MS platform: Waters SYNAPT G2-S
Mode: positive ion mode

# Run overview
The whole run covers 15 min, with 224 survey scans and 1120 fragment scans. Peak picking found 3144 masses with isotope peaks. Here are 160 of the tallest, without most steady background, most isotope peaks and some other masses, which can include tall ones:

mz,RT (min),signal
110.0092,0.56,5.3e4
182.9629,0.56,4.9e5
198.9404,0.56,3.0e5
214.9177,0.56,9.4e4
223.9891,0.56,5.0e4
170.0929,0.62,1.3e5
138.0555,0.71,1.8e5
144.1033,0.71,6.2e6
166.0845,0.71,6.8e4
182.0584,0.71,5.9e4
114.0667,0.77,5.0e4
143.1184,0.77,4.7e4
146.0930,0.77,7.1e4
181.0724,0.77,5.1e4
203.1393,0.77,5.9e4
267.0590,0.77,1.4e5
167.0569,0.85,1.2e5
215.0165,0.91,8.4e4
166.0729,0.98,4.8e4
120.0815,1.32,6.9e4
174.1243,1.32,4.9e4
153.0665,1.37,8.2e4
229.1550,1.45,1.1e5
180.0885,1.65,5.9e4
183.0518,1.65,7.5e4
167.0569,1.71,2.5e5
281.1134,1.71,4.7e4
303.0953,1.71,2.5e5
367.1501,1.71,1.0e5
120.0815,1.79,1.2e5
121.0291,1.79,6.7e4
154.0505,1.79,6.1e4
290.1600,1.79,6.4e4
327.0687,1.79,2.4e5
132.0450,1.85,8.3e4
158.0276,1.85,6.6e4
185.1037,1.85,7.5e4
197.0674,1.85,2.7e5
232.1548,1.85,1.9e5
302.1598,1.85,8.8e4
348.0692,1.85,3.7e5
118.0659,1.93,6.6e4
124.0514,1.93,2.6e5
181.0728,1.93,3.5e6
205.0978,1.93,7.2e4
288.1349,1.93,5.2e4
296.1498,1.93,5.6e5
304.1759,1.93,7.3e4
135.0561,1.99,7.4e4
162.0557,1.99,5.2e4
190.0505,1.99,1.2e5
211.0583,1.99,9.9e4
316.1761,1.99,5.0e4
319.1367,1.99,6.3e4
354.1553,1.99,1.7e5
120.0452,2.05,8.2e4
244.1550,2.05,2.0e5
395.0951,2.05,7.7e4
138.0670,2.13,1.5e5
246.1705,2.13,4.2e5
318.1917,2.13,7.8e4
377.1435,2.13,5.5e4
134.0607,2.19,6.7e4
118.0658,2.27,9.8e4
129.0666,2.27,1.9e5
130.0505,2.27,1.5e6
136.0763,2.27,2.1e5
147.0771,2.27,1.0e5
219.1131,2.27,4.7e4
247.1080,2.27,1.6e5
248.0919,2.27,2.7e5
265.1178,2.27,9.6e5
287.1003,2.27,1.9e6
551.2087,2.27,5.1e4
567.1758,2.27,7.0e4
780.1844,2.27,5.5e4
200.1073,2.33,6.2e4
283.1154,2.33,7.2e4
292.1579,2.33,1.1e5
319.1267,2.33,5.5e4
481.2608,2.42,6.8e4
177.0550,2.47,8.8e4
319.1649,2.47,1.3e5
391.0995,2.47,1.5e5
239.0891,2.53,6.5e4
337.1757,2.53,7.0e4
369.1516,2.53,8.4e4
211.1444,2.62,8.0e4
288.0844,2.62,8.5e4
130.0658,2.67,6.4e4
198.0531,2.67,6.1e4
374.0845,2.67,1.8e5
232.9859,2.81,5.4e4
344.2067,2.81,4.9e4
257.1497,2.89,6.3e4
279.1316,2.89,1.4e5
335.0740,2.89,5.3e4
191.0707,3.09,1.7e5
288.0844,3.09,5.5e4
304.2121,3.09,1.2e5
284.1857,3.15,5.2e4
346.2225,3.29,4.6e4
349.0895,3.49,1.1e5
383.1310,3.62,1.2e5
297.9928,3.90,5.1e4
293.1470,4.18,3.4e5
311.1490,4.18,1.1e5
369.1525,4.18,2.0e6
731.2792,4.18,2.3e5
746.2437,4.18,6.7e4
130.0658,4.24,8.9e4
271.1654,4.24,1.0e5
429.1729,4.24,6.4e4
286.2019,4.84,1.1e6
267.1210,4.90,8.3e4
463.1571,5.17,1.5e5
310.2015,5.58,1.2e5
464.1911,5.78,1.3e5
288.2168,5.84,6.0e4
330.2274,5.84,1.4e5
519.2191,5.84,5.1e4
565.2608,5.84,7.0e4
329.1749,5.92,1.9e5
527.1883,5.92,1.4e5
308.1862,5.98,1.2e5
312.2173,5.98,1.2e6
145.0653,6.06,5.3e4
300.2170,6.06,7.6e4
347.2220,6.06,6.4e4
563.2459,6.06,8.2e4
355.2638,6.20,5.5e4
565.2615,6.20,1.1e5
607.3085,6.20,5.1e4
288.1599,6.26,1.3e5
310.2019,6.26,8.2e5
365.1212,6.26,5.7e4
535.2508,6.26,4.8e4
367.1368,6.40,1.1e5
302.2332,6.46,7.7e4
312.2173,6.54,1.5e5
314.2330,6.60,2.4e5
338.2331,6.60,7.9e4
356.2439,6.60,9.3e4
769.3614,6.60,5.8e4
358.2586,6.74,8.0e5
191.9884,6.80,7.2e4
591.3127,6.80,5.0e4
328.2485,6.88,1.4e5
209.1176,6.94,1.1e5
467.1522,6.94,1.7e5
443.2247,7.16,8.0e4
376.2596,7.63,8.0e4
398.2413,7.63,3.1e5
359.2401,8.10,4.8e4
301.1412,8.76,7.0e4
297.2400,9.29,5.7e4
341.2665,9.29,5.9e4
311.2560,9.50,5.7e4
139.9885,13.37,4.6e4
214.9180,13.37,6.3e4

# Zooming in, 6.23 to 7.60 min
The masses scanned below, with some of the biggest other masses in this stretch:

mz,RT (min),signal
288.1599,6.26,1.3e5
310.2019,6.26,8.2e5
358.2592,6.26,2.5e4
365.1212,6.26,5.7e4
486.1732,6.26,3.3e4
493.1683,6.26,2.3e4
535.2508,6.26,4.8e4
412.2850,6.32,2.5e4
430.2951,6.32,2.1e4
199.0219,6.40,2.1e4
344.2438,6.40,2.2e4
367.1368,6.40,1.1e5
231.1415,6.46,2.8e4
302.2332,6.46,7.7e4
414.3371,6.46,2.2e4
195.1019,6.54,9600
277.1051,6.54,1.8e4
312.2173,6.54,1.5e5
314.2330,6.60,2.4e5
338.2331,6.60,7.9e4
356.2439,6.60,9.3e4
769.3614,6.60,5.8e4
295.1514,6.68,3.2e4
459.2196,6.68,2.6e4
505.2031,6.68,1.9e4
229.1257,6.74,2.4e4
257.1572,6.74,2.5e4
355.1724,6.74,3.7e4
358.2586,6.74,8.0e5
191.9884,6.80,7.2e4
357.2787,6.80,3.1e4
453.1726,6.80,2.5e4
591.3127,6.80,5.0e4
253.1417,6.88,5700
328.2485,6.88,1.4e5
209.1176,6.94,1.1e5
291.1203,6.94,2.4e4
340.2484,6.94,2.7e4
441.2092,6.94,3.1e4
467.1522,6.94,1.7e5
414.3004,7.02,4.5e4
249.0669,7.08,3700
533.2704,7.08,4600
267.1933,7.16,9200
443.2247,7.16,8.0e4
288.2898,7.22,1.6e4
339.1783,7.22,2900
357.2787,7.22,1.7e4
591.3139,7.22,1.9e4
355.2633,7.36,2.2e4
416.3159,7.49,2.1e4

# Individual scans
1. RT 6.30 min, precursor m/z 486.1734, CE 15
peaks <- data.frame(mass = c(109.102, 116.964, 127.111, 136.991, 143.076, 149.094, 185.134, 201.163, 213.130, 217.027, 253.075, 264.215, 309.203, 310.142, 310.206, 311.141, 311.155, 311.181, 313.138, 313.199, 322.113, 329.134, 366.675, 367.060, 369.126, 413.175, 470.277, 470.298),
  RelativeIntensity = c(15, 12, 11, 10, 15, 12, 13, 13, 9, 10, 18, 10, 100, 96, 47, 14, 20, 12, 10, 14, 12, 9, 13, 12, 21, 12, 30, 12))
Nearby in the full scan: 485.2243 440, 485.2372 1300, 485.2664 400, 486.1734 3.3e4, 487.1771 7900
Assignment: Ion formula C23H29NNaO9+; adduct and structure open. Another ion of the same compound would help confirm this.

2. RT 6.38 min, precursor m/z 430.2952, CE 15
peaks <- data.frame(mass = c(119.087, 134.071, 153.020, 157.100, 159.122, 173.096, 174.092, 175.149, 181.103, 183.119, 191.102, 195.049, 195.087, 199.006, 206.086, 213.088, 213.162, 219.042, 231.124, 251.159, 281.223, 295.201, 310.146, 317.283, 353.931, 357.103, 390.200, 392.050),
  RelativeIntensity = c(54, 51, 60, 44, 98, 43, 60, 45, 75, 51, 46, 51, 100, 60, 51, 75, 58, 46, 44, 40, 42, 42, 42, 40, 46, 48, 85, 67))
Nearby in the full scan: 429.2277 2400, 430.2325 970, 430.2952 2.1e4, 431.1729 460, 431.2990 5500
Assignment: Ion formula C26H40NO4+; adduct and structure open. This scan alone may not settle the call. Much of the strong signal is not assigned to this ion.

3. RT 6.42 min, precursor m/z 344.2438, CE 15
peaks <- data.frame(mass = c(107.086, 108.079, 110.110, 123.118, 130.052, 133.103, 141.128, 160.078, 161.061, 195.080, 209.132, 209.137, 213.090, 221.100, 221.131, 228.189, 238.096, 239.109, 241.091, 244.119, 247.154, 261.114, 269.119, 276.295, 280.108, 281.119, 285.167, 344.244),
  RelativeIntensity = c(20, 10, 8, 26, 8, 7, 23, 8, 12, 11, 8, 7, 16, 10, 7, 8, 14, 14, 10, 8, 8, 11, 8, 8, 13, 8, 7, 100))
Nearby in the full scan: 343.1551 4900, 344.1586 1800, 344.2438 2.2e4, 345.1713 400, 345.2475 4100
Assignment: Small ions: 123.118 C9H15+, 107.086 C8H11+.

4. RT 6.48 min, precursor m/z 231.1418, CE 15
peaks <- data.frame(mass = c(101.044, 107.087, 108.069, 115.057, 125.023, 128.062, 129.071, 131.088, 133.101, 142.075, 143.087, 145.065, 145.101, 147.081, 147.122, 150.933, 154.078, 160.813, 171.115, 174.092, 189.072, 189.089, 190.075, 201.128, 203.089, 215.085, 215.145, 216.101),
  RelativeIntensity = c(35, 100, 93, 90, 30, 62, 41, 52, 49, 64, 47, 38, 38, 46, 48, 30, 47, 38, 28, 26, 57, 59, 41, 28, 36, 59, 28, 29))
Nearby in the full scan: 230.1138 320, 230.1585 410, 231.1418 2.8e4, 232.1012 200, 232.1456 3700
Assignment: No confident match or formula.

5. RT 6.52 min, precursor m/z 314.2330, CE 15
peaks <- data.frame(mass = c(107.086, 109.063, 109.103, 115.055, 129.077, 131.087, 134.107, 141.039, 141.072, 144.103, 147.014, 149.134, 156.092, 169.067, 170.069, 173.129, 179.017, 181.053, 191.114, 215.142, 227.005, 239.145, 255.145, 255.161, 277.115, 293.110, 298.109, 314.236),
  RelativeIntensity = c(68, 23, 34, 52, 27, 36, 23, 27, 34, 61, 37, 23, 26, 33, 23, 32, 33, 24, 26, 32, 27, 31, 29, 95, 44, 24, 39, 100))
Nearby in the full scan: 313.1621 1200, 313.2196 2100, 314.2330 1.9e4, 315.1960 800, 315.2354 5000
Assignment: Ion formula C17H32NO4+; adduct and structure open. This scan alone may not settle the call. Much of the strong signal is not assigned to this ion.

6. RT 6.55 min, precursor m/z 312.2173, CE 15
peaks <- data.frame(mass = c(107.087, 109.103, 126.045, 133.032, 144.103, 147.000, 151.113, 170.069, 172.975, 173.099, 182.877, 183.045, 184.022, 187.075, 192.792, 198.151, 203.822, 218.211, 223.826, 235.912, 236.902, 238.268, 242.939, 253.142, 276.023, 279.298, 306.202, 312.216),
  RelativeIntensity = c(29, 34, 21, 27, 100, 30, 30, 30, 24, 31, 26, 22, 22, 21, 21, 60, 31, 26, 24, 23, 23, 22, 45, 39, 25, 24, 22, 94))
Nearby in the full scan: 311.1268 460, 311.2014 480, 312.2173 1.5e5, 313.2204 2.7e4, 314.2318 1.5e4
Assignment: Ion formula probably C17H30NO4+. Much of the strong signal is not assigned to this ion.

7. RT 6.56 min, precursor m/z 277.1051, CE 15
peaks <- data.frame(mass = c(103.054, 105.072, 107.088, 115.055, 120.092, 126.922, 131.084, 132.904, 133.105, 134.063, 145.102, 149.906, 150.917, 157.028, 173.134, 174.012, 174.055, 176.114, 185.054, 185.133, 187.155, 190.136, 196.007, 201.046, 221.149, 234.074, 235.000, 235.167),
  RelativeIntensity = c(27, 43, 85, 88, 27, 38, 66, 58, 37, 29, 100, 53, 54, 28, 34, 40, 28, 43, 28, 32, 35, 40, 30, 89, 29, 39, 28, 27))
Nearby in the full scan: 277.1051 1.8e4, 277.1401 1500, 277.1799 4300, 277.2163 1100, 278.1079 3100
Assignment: Ion formula C15H17O5+; adduct and structure open. This scan alone may not settle the call. Much of the strong signal is not assigned to this ion.

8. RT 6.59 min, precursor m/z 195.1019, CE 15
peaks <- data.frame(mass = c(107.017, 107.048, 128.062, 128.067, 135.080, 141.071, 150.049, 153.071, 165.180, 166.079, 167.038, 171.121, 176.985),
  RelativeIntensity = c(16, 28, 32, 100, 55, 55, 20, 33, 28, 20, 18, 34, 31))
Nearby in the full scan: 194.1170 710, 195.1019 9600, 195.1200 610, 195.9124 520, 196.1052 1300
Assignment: Neutral losses: 3 H2O to 141.071, C2H4O2 to 135.080.

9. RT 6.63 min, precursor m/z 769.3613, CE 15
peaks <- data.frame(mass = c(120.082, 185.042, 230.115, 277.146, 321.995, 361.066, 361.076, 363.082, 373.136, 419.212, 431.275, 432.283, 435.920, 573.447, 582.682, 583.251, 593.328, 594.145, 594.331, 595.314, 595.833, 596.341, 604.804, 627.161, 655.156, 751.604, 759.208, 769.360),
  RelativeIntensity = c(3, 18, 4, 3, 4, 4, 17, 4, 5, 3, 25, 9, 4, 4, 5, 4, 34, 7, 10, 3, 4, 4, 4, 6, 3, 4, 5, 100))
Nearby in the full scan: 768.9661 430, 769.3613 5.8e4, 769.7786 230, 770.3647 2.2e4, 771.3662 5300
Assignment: Ion formula probably C36H58NaO16+. Estimated probability 0.59.
Fragment ions: 185.042 C6H10NaO5+; 277.146 C16H21O4+; 373.136 C13H25O12+; 419.212 C16H35O12+; 431.275 C24H40NaO5+; 593.328 C30H50NaO10+ (loss of C6H8O6); 769.360 C36H58NaO16+ (precursor)

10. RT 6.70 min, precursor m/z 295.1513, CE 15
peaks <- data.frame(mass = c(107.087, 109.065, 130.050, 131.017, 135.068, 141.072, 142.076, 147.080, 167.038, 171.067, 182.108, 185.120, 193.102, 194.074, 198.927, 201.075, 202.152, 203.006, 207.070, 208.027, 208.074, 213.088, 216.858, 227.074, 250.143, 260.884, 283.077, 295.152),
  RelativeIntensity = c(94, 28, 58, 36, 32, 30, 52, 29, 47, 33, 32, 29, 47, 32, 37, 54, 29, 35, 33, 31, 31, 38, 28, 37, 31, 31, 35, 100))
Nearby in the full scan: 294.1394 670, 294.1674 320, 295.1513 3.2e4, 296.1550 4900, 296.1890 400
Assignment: Small ions: 130.050 C5H8NO3+, 107.087 C8H11+.

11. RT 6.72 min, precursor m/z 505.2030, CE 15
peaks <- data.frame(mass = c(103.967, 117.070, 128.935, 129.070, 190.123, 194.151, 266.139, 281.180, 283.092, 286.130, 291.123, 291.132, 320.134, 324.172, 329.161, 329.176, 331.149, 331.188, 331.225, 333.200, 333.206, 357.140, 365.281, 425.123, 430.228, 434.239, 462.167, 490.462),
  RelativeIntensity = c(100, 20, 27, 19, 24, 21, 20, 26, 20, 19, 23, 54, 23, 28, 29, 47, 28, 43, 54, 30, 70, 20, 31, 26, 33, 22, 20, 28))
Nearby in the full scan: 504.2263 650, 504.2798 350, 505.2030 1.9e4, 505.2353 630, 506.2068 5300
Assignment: Ion formula C24H34NaO10+; adduct and structure open. This scan alone may not settle the call.

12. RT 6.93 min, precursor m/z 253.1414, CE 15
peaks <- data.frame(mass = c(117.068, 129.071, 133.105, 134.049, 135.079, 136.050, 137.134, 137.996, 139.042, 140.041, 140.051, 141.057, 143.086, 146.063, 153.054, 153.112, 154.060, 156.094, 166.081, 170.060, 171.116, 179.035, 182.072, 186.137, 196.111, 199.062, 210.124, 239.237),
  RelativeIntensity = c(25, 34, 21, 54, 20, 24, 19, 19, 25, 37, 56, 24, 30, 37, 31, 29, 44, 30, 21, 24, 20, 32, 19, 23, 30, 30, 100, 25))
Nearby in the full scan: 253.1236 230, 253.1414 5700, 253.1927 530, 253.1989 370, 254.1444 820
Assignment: Ion formula probably C14H21O4+. This scan alone may not settle the call. Much of the strong signal is not assigned to this ion.

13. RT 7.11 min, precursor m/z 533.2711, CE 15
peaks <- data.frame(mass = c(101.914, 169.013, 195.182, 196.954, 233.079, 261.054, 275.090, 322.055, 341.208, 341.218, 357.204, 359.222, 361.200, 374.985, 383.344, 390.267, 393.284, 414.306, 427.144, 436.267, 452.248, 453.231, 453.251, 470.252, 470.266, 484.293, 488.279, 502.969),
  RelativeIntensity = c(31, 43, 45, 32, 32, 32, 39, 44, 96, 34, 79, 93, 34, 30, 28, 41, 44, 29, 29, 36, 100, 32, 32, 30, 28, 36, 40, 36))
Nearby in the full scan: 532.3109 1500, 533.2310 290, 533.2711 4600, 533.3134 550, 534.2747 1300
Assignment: C27H42NaO9+; most likely C27H42O9 as [M+Na]+. No structure assigned. This scan alone may not settle the call. Estimated probability 0.83.
Fragment ions: 169.013 C7H5O5+; 341.208 C20H30NaO3+ (loss of C7H12O6); 341.218 C15H33O8+ (loss of C12H9NaO)
Candidates for C27H42O9 [M+Na]+, with the chance of each: 17alpha-hydroxypregnanolone glucuronide, CC(=O)C1(O)CCC2C3CCC4CC(OC5OC(C(=O)O)C(O)C(O)C5O)CCC4(C)C3CCC21C: 0.06; CC12CCC(O)CC1CCC1C2CCC2(C)C(C(=O)COC3OC(C(=O)O)C(O)C(O)C3O)CCC12: 0.05; something else: 0.89

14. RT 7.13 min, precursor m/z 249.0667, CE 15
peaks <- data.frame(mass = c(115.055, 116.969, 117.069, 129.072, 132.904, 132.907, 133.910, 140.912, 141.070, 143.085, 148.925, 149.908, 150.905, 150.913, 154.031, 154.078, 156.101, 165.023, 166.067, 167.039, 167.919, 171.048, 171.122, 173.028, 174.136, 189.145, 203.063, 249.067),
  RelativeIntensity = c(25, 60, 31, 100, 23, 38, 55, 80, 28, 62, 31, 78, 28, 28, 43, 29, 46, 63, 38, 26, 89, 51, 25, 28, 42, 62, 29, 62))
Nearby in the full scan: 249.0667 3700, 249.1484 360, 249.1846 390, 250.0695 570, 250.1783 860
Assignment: Ion formula probably C15H9N2O2+. This scan alone may not settle the call. Much of the strong signal is not assigned to this ion.

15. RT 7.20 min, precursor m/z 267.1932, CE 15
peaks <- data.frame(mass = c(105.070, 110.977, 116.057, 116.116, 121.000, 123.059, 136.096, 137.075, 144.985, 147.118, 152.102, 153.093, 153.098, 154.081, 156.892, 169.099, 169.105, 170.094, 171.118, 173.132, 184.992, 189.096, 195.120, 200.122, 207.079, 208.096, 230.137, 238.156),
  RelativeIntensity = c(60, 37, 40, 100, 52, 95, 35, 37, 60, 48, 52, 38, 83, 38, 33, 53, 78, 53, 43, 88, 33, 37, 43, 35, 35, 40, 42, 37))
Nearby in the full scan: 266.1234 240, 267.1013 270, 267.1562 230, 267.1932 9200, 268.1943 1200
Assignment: Unassigned.

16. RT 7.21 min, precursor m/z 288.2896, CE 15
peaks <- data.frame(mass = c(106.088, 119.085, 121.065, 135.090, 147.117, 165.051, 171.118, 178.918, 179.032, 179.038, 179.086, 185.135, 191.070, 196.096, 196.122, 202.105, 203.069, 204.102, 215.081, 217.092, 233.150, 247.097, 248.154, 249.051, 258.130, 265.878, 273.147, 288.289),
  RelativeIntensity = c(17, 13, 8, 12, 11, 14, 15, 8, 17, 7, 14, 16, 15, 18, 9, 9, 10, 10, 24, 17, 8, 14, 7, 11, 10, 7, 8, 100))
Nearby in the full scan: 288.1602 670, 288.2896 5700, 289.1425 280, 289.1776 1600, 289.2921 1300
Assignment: Ion formula probably C17H38NO2+. This scan alone may not settle the call. Much of the strong signal is not assigned to this ion.

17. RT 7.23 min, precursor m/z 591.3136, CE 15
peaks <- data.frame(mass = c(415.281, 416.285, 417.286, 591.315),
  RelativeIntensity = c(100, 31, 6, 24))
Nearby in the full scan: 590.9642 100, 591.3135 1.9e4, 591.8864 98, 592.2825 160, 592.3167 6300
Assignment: Tentatively deoxycholic acid 3-glucuronide, CC(CCC(=O)O)C1CCC2C3CCC4CC(OC5OC(C(=O)O)C(O)C(O)C5O)CCC4(C)C3CC(O)C12C or a related isomer (C30H48O10, [M+Na]+). Estimated probability 0.70. Likely class: Steroids and steroid derivatives.
Fragment ions: 415.281 C24H40NaO4+ (loss of C6H8O6); 591.315 C30H48NaO10+ (precursor)

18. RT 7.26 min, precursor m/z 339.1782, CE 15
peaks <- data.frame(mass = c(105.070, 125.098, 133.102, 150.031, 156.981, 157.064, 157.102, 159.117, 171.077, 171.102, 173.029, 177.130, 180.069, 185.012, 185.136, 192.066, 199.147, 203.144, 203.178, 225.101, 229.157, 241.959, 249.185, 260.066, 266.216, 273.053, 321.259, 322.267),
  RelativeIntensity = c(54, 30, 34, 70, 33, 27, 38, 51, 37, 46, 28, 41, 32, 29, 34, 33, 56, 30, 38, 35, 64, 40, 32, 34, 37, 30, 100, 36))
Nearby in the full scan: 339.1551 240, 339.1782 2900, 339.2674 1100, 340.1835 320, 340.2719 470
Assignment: Neutral losses: C6H12O6 to 159.117. Small ions: 159.117 C12H15+, 157.102 C12H13+, 133.102 C10H13+, 105.070 C8H9+. The spectrum may be mixed.

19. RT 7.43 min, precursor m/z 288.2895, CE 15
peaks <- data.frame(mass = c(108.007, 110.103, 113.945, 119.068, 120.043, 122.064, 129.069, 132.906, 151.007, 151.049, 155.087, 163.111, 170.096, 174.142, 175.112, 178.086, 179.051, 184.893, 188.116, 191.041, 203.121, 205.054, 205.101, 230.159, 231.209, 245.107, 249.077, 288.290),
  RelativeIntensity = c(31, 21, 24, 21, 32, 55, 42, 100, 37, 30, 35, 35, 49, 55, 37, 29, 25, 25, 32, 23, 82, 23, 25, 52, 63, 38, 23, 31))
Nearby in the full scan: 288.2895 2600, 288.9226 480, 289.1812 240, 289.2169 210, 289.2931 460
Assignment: Ion formula probably C17H38NO2+. This scan alone may not settle the call. Much of the strong signal is not assigned to this ion.

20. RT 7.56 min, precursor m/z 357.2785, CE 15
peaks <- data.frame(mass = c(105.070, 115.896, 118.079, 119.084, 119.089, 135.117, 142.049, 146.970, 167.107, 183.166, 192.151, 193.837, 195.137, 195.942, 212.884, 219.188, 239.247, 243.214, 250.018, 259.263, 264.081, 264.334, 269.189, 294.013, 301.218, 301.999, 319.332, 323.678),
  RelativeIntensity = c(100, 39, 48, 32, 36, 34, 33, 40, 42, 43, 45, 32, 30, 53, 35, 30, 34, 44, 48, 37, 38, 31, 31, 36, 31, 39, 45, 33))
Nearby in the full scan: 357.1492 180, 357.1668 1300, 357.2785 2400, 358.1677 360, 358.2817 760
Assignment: Ion formula probably C24H37O2+. This scan alone may not settle the call. Much of the strong signal is not assigned to this ion. The spectrum may be mixed.

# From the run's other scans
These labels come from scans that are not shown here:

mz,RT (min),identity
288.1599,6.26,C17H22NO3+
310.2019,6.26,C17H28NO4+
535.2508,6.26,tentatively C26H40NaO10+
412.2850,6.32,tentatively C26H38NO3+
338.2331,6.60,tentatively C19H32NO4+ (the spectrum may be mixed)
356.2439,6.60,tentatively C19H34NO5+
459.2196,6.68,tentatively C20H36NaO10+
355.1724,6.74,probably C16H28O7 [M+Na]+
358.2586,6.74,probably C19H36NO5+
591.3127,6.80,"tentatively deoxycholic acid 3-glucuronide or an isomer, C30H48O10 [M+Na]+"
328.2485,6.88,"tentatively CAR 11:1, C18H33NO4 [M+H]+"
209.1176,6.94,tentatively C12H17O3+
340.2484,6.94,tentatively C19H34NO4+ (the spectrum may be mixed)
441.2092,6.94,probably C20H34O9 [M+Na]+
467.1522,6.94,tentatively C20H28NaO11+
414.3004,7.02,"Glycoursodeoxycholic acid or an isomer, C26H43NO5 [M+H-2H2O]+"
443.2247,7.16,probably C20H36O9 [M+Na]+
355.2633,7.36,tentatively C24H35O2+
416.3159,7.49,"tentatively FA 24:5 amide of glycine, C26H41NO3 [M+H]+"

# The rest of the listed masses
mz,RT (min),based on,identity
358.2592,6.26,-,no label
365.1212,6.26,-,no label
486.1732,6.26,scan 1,probably C23H29NNaO9+
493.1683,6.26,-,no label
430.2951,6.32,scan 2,probably C26H40NO4+ (the spectrum may be mixed)
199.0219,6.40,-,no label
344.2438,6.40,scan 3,no label
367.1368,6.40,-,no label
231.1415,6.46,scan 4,no label
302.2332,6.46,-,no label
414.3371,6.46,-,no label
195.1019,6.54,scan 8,no label
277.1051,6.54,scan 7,probably C15H17O5+ (the spectrum may be mixed)
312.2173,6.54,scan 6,tentatively C17H30NO4+ (the spectrum may be mixed)
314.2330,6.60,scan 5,probably C17H32NO4+ (the spectrum may be mixed)
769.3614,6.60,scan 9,tentatively C36H58NaO16+
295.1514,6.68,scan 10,no label
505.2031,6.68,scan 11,probably C24H34NaO10+
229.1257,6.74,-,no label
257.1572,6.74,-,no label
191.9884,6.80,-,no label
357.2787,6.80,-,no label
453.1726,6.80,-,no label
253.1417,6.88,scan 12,tentatively C14H21O4+ (the spectrum may be mixed)
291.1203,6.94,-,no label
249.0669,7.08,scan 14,tentatively C15H9N2O2+ (the spectrum may be mixed)
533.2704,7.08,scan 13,probably C27H42O9 [M+Na]+
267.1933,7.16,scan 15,no label
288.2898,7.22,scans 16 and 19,tentatively C17H38NO2+ (the spectrum may be mixed)
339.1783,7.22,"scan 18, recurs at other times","no label (perhaps background, or a peak's tail)"
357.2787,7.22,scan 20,tentatively C24H37O2+ (the spectrum may be mixed)
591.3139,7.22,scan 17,"tentatively deoxycholic acid 3-glucuronide or an isomer, C30H48O10 [M+Na]+"